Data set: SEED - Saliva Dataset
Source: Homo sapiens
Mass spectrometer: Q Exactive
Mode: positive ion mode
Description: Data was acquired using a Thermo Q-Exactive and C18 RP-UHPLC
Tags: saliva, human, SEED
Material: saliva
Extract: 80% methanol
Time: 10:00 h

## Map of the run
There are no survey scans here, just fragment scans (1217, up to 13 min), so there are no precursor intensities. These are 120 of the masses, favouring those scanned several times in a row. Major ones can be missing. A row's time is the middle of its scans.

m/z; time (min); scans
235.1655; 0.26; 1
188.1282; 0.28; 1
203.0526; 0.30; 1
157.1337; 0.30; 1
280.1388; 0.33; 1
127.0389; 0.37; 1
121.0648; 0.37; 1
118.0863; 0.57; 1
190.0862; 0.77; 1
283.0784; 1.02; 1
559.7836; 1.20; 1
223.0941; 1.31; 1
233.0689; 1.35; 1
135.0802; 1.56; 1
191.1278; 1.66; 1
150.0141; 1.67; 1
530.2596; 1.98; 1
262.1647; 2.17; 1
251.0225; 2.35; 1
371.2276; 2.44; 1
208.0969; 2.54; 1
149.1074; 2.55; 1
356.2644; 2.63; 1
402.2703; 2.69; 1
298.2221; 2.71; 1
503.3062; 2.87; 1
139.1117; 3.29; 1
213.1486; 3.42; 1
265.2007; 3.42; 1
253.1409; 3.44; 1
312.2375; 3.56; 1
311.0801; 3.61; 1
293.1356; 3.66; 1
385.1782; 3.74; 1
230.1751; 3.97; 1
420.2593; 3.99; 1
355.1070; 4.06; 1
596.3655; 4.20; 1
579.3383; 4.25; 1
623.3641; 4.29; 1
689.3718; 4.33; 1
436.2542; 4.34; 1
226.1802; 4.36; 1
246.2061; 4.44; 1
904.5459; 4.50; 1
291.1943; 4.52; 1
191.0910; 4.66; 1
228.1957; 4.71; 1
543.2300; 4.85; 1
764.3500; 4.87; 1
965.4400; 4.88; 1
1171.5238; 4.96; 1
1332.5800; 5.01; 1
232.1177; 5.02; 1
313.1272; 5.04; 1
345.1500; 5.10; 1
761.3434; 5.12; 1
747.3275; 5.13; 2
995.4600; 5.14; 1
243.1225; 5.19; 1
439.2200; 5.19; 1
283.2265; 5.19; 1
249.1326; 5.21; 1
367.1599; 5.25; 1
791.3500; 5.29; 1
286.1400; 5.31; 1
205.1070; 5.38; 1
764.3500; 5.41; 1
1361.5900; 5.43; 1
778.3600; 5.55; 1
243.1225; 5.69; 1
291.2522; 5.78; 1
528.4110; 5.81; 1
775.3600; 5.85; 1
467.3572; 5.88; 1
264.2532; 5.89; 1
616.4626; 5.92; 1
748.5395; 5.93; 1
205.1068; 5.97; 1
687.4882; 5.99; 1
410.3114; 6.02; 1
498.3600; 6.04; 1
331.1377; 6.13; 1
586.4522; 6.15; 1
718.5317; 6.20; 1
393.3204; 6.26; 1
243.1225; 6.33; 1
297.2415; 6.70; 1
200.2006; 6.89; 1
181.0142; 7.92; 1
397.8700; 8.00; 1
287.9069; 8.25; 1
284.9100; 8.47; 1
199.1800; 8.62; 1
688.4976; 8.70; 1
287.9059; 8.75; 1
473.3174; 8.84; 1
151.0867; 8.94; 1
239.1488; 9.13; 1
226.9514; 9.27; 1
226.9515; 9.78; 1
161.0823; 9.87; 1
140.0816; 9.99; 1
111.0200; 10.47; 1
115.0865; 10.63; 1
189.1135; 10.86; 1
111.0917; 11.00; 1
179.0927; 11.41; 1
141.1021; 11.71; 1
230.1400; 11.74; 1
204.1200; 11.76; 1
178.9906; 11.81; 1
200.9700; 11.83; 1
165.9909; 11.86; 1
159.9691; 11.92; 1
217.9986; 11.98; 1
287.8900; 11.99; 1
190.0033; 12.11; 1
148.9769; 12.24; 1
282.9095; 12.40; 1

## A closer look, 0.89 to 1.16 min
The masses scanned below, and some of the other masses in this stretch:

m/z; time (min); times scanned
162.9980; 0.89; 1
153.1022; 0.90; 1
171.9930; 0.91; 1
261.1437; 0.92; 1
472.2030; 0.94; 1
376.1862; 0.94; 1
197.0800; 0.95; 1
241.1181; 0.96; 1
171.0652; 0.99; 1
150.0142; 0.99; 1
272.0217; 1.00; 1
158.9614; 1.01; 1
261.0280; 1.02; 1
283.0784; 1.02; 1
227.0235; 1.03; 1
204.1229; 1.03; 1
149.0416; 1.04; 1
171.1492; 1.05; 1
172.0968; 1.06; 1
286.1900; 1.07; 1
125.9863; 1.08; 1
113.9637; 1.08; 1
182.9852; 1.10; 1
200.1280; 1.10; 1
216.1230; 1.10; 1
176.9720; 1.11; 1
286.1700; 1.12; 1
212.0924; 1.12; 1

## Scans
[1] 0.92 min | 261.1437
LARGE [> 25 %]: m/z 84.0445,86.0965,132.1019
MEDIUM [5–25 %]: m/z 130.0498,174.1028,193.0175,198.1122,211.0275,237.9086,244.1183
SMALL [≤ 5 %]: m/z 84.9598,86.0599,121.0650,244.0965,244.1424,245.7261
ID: [M+H]+ of gamma-Glutamylleucine (C11H20N2O5); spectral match. CC(C)CC(N=C(O)CCC(N)C(=O)O)C(=O)O No standard was run, so an isomer is possible. Compound class: Carboxylic acids and derivatives.
Peak formulas, by exact mass: m/z 244.1183 C11H18NO5+ (NH3 lost) | m/z 198.1122 C10H16NO3+ (CH5NO2 lost) | m/z 132.1019 C6H14NO2+ | m/z 130.0498 C5H8NO3+ | m/z 86.0965 C5H12N+ | m/z 86.0599 C4H8NO+ | m/z 84.0445 C4H6NO+

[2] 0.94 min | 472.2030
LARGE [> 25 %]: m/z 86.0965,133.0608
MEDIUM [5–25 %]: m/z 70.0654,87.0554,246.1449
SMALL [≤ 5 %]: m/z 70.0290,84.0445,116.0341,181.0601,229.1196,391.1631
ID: Tentative composition C19H30N5O9+.
Possible structures for C19H29N5O9 [M+H]+ (probability): CC(C)CC(NC(=O)C(CC(=O)O)NC(=O)C1CCC(=O)N1)C(=O)NC(CC(N)=O)C(=O)O (in silico) (0.15) | other (0.85)
Peak formulas, by exact mass: m/z 246.1449 C10H20N3O4+ | m/z 133.0608 C4H9N2O3+ | m/z 87.0554 C3H7N2O+ | m/z 86.0965 C5H12N+ | m/z 70.0654 C4H8N+

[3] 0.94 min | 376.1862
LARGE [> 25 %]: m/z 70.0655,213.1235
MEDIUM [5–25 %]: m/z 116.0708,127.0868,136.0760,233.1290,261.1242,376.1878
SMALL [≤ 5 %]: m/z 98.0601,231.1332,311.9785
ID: Likely Tyr-Pro-Pro, NC(Cc1ccc(O)cc1)C(=O)N1CCCC1C(=O)N1CCCC1C(=O)O or a close isomer (C19H25N3O5, [M+H]+). Likely class: Polypeptides.
Peak formulas, by exact mass: m/z 376.1878 C19H26N3O5+ (precursor) | m/z 261.1242 C14H17N2O3+ | m/z 233.1290 C13H17N2O2+ | m/z 231.1332 C10H19N2O4+ | m/z 213.1235 C10H17N2O3+ | m/z 136.0760 C8H10NO+ | m/z 127.0868 C6H11N2O+ | m/z 116.0708 C5H10NO2+ | m/z 70.0655 C4H8N+

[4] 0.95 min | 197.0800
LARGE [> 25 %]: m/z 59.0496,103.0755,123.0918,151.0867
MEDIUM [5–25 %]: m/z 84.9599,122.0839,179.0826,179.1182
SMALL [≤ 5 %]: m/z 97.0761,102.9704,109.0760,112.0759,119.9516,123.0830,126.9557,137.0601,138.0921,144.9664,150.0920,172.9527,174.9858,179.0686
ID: Tentative composition C10H13O4+. A better scan would help confirm this.

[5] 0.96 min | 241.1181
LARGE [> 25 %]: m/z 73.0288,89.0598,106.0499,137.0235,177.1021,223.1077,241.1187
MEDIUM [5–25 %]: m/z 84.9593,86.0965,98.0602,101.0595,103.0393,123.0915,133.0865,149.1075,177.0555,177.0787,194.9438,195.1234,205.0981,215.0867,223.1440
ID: Tentative composition C11H17N2O4+.
Peak formulas, by exact mass: m/z 241.1187 C11H17N2O4+ (precursor) | m/z 223.1077 C11H15N2O3+ (H2O lost) | m/z 205.0981 C11H13N2O2+ (2 H2O lost) | m/z 177.1021 C10H13N2O+ (CH2O2 + H2O lost) | m/z 177.0555 C10H9O3+ | m/z 149.1075 C9H13N2+ (C2H4O4 lost) | m/z 137.0235 C7H5O3+ | m/z 133.0865 C6H13O3+ | m/z 123.0915 C7H11N2+ | m/z 106.0499 C3H8NO3+ | m/z 103.0393 C4H7O3+ | m/z 101.0595 C5H9O2+ | m/z 98.0602 C5H8NO+ | m/z 89.0598 C4H9O2+ | m/z 86.0965 C5H12N+ | m/z 73.0288 C3H5O2+

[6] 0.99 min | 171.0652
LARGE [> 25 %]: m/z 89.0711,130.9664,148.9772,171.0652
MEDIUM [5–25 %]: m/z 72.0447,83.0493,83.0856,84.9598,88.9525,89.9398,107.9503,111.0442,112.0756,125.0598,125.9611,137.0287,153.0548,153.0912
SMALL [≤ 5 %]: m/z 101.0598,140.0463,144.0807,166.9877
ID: Tentative composition C8H11O4+. Some main peaks are unassigned, so the spectrum may be mixed.

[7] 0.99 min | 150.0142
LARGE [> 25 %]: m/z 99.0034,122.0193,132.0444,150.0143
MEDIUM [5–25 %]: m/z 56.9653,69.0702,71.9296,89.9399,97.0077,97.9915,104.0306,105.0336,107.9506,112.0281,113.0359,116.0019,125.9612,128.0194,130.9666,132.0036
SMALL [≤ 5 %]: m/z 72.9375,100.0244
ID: Precursor loses H2O to 132.0036, CO to 122.0193.

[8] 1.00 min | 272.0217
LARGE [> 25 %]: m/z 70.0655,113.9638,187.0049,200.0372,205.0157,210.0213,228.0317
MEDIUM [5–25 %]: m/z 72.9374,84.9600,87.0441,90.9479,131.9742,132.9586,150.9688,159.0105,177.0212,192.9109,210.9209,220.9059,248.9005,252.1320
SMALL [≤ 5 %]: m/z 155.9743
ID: Precursor loses CO2 to 228.0317. Small ions: 87.0441 C4H7O2+, 70.0655 C4H8N+.

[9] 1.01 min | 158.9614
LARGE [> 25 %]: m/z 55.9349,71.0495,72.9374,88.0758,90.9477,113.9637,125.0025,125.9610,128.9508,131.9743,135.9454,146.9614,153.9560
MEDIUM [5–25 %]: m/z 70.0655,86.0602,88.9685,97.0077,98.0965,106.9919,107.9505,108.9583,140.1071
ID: Reads as salt cluster ion.

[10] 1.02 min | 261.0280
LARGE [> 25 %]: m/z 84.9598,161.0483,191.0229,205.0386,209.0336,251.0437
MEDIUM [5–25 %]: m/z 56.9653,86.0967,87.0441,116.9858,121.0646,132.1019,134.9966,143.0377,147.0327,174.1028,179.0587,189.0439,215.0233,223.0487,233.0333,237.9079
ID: Reads as calcium adduct ion (CaC8H13O7+).

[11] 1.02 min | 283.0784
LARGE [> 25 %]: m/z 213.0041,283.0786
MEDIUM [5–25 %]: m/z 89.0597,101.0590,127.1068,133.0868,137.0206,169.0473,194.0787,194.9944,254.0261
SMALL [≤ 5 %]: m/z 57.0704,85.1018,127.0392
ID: C11H16NaO7+; most likely C11H16O7 as [M+Na]+. No structure assigned. A better scan would help confirm this.
Peak formulas, by exact mass: m/z 283.0786 C11H16NaO7+ (precursor) | m/z 169.0473 C6H10NaO4+ | m/z 137.0206 C5H6NaO3+ | m/z 133.0868 C6H13O3+ | m/z 127.0392 C6H7O3+ | m/z 101.0590 C5H9O2+ | m/z 89.0597 C4H9O2+ | m/z 85.1018 C6H13+ | m/z 57.0704 C4H9+

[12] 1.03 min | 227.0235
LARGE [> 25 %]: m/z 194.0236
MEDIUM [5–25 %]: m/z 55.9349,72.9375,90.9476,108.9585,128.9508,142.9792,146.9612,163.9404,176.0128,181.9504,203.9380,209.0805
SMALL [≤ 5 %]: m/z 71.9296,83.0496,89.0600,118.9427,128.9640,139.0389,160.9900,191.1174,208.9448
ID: Reads as inorganic or metal-containing ion.

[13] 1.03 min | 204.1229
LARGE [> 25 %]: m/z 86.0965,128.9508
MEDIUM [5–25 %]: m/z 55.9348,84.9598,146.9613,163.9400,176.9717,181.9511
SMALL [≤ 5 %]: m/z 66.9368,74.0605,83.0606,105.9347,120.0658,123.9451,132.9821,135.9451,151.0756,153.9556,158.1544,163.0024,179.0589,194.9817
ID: Tentative composition C9H18NO4+. Some main peaks are unassigned, so the spectrum may be mixed.

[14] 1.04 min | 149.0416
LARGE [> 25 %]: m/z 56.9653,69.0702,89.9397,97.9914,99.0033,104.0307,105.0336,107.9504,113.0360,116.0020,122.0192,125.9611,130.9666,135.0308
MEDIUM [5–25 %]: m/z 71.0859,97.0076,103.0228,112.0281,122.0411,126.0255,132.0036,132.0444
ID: No confident match or formula.

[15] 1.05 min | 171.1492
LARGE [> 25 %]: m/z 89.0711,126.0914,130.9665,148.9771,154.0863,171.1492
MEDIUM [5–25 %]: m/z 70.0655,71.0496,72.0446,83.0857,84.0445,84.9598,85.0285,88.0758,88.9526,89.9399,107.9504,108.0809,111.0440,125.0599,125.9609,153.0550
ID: Composition C9H19N2O+; not identified further. A better scan would help confirm this. Some main peaks are unassigned, so the spectrum may be mixed.

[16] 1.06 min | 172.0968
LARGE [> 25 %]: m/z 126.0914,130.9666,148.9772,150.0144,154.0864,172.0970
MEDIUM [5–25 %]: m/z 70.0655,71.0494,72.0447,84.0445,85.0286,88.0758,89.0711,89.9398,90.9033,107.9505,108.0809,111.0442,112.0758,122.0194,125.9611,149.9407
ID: C8H14NO3+; most likely C8H13NO3 as [M+H]+. No structure assigned.
Peak formulas, by exact mass: m/z 172.0970 C8H14NO3+ (precursor) | m/z 154.0864 C8H12NO2+ (H2O lost) | m/z 126.0914 C7H12NO+ (CH2O2 lost) | m/z 112.0758 C6H10NO+ (C2H4O2 lost) | m/z 111.0442 C6H7O2+ (C2H7NO lost) | m/z 108.0809 C7H10N+ (CH2O2 + H2O lost) | m/z 88.0758 C4H10NO+ (C4H4O2 lost) | m/z 85.0286 C4H5O2+ (C4H9NO lost) | m/z 84.0445 C4H6NO+ (C4H8O2 lost) | m/z 72.0447 C3H6NO+ | m/z 71.0494 C4H7O+ | m/z 70.0655 C4H8N+

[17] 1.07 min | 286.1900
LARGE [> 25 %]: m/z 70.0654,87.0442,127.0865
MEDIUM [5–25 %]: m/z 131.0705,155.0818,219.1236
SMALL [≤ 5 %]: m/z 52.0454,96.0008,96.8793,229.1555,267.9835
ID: Small ions: 127.0865 C6H11N2O+, 70.0654 C4H8N+.

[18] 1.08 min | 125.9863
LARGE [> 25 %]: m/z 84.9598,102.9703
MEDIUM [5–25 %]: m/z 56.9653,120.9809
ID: Reads as calcium adduct ion (CaC3H4NO2+).

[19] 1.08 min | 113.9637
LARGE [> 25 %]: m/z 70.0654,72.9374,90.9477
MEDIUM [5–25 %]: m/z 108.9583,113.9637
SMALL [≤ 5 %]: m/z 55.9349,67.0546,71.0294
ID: Reads as iron adduct ion (FeC2H4NO+).

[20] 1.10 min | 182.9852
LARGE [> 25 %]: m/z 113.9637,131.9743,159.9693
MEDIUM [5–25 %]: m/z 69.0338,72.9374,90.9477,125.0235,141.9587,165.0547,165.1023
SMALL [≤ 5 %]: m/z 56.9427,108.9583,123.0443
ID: Reads as inorganic or metal-containing ion.

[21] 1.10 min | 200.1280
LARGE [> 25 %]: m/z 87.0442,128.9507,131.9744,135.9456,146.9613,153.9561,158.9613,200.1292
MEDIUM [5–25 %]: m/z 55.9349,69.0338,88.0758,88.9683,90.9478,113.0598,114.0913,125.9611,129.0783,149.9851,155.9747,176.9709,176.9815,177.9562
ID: Tentative composition C10H18NO3+. Some main peaks are unassigned, so the spectrum may be mixed.

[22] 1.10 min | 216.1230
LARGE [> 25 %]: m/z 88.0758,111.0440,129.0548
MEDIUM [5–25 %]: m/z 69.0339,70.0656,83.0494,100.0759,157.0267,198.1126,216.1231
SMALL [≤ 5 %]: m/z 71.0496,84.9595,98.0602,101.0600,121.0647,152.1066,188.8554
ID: C10H18NO4+; most likely C10H17NO4 as [M+H]+. No structure assigned.
Peak formulas, by exact mass: m/z 216.1231 C10H18NO4+ (precursor) | m/z 198.1126 C10H16NO3+ (H2O lost) | m/z 152.1066 C9H14NO+ (CH2O2 + H2O lost) | m/z 129.0548 C6H9O3+ (C4H9NO lost) | m/z 121.0647 C8H9O+ | m/z 111.0440 C6H7O2+ | m/z 100.0759 C5H10NO+ | m/z 98.0602 C5H8NO+ | m/z 88.0758 C4H10NO+ | m/z 83.0494 C5H7O+ | m/z 70.0656 C4H8N+ | m/z 69.0339 C4H5O+

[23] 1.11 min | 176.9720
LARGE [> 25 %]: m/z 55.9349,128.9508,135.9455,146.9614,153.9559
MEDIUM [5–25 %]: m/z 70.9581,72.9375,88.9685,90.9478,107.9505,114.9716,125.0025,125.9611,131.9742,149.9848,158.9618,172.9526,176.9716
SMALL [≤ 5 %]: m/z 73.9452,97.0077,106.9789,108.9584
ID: Reads as inorganic or metal-containing ion.

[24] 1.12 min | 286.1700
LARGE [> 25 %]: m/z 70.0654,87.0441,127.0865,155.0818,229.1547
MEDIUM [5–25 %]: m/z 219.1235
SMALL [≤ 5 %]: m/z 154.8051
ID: Small ions: 127.0865 C6H11N2O+, 70.0654 C4H8N+.

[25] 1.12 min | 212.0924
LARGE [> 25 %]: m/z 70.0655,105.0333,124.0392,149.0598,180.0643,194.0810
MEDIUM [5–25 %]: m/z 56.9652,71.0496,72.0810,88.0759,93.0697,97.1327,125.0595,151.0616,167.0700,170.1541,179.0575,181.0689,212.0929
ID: Tentative composition C10H14NO4+. A better scan would help confirm this.
Peak formulas, by exact mass: m/z 212.0929 C10H14NO4+ (precursor) | m/z 194.0810 C10H12NO3+ (H2O lost) | m/z 167.0700 C9H11O3+ (CH3NO lost) | m/z 149.0598 C9H9O2+ (CH5NO2 lost) | m/z 125.0595 C7H9O2+ (C3H5NO2 lost) | m/z 124.0392 C6H6NO2+ (C4H8O2 lost) | m/z 105.0333 C7H5O+ | m/z 93.0697 C7H9+ | m/z 88.0759 C4H10NO+ | m/z 72.0810 C4H10N+ | m/z 71.0496 C4H7O+ | m/z 70.0655 C4H8N+

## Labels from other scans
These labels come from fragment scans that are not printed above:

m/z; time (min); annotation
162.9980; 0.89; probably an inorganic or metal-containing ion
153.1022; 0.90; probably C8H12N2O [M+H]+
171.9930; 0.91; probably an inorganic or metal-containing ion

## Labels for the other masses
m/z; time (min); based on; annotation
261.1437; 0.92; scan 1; putatively gamma-Glutamylleucine or an isomer, C11H20N2O5 [M+H]+
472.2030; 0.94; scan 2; tentatively C19H30N5O9+
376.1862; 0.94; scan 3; likely Tyr-Pro-Pro or an isomer, C19H25N3O5 [M+H]+
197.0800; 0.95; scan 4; tentatively C10H13O4+
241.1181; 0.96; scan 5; tentatively C11H17N2O4+
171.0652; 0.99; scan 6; tentatively C8H11O4+ (the spectrum may be mixed)
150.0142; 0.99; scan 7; no label
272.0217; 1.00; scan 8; no label
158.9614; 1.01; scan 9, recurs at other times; probably a salt cluster ion (perhaps background, or a peak's tail)
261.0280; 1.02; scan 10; probably a calcium adduct ion
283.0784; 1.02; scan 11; probably C11H16O7 [M+Na]+
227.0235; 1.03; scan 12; probably an inorganic or metal-containing ion
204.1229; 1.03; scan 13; tentatively C9H18NO4+ (the spectrum may be mixed)
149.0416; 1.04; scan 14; no label
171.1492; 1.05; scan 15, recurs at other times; probably C9H19N2O+ (the spectrum may be mixed) (perhaps background, or a peak's tail)
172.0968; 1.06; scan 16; probably C8H13NO3 [M+H]+
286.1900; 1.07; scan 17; no label
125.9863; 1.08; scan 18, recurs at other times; probably a calcium adduct ion (perhaps background, or a peak's tail)
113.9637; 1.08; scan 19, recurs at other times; probably an iron adduct ion (perhaps background, or a peak's tail)
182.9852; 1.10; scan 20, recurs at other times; probably an inorganic or metal-containing ion (perhaps background, or a peak's tail)
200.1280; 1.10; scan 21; tentatively C10H18NO3+ (the spectrum may be mixed)
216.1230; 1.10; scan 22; probably C10H17NO4 [M+H]+
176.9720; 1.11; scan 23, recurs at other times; probably an inorganic or metal-containing ion (perhaps background, or a peak's tail)
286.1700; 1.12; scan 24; no label
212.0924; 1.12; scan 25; tentatively C10H14NO4+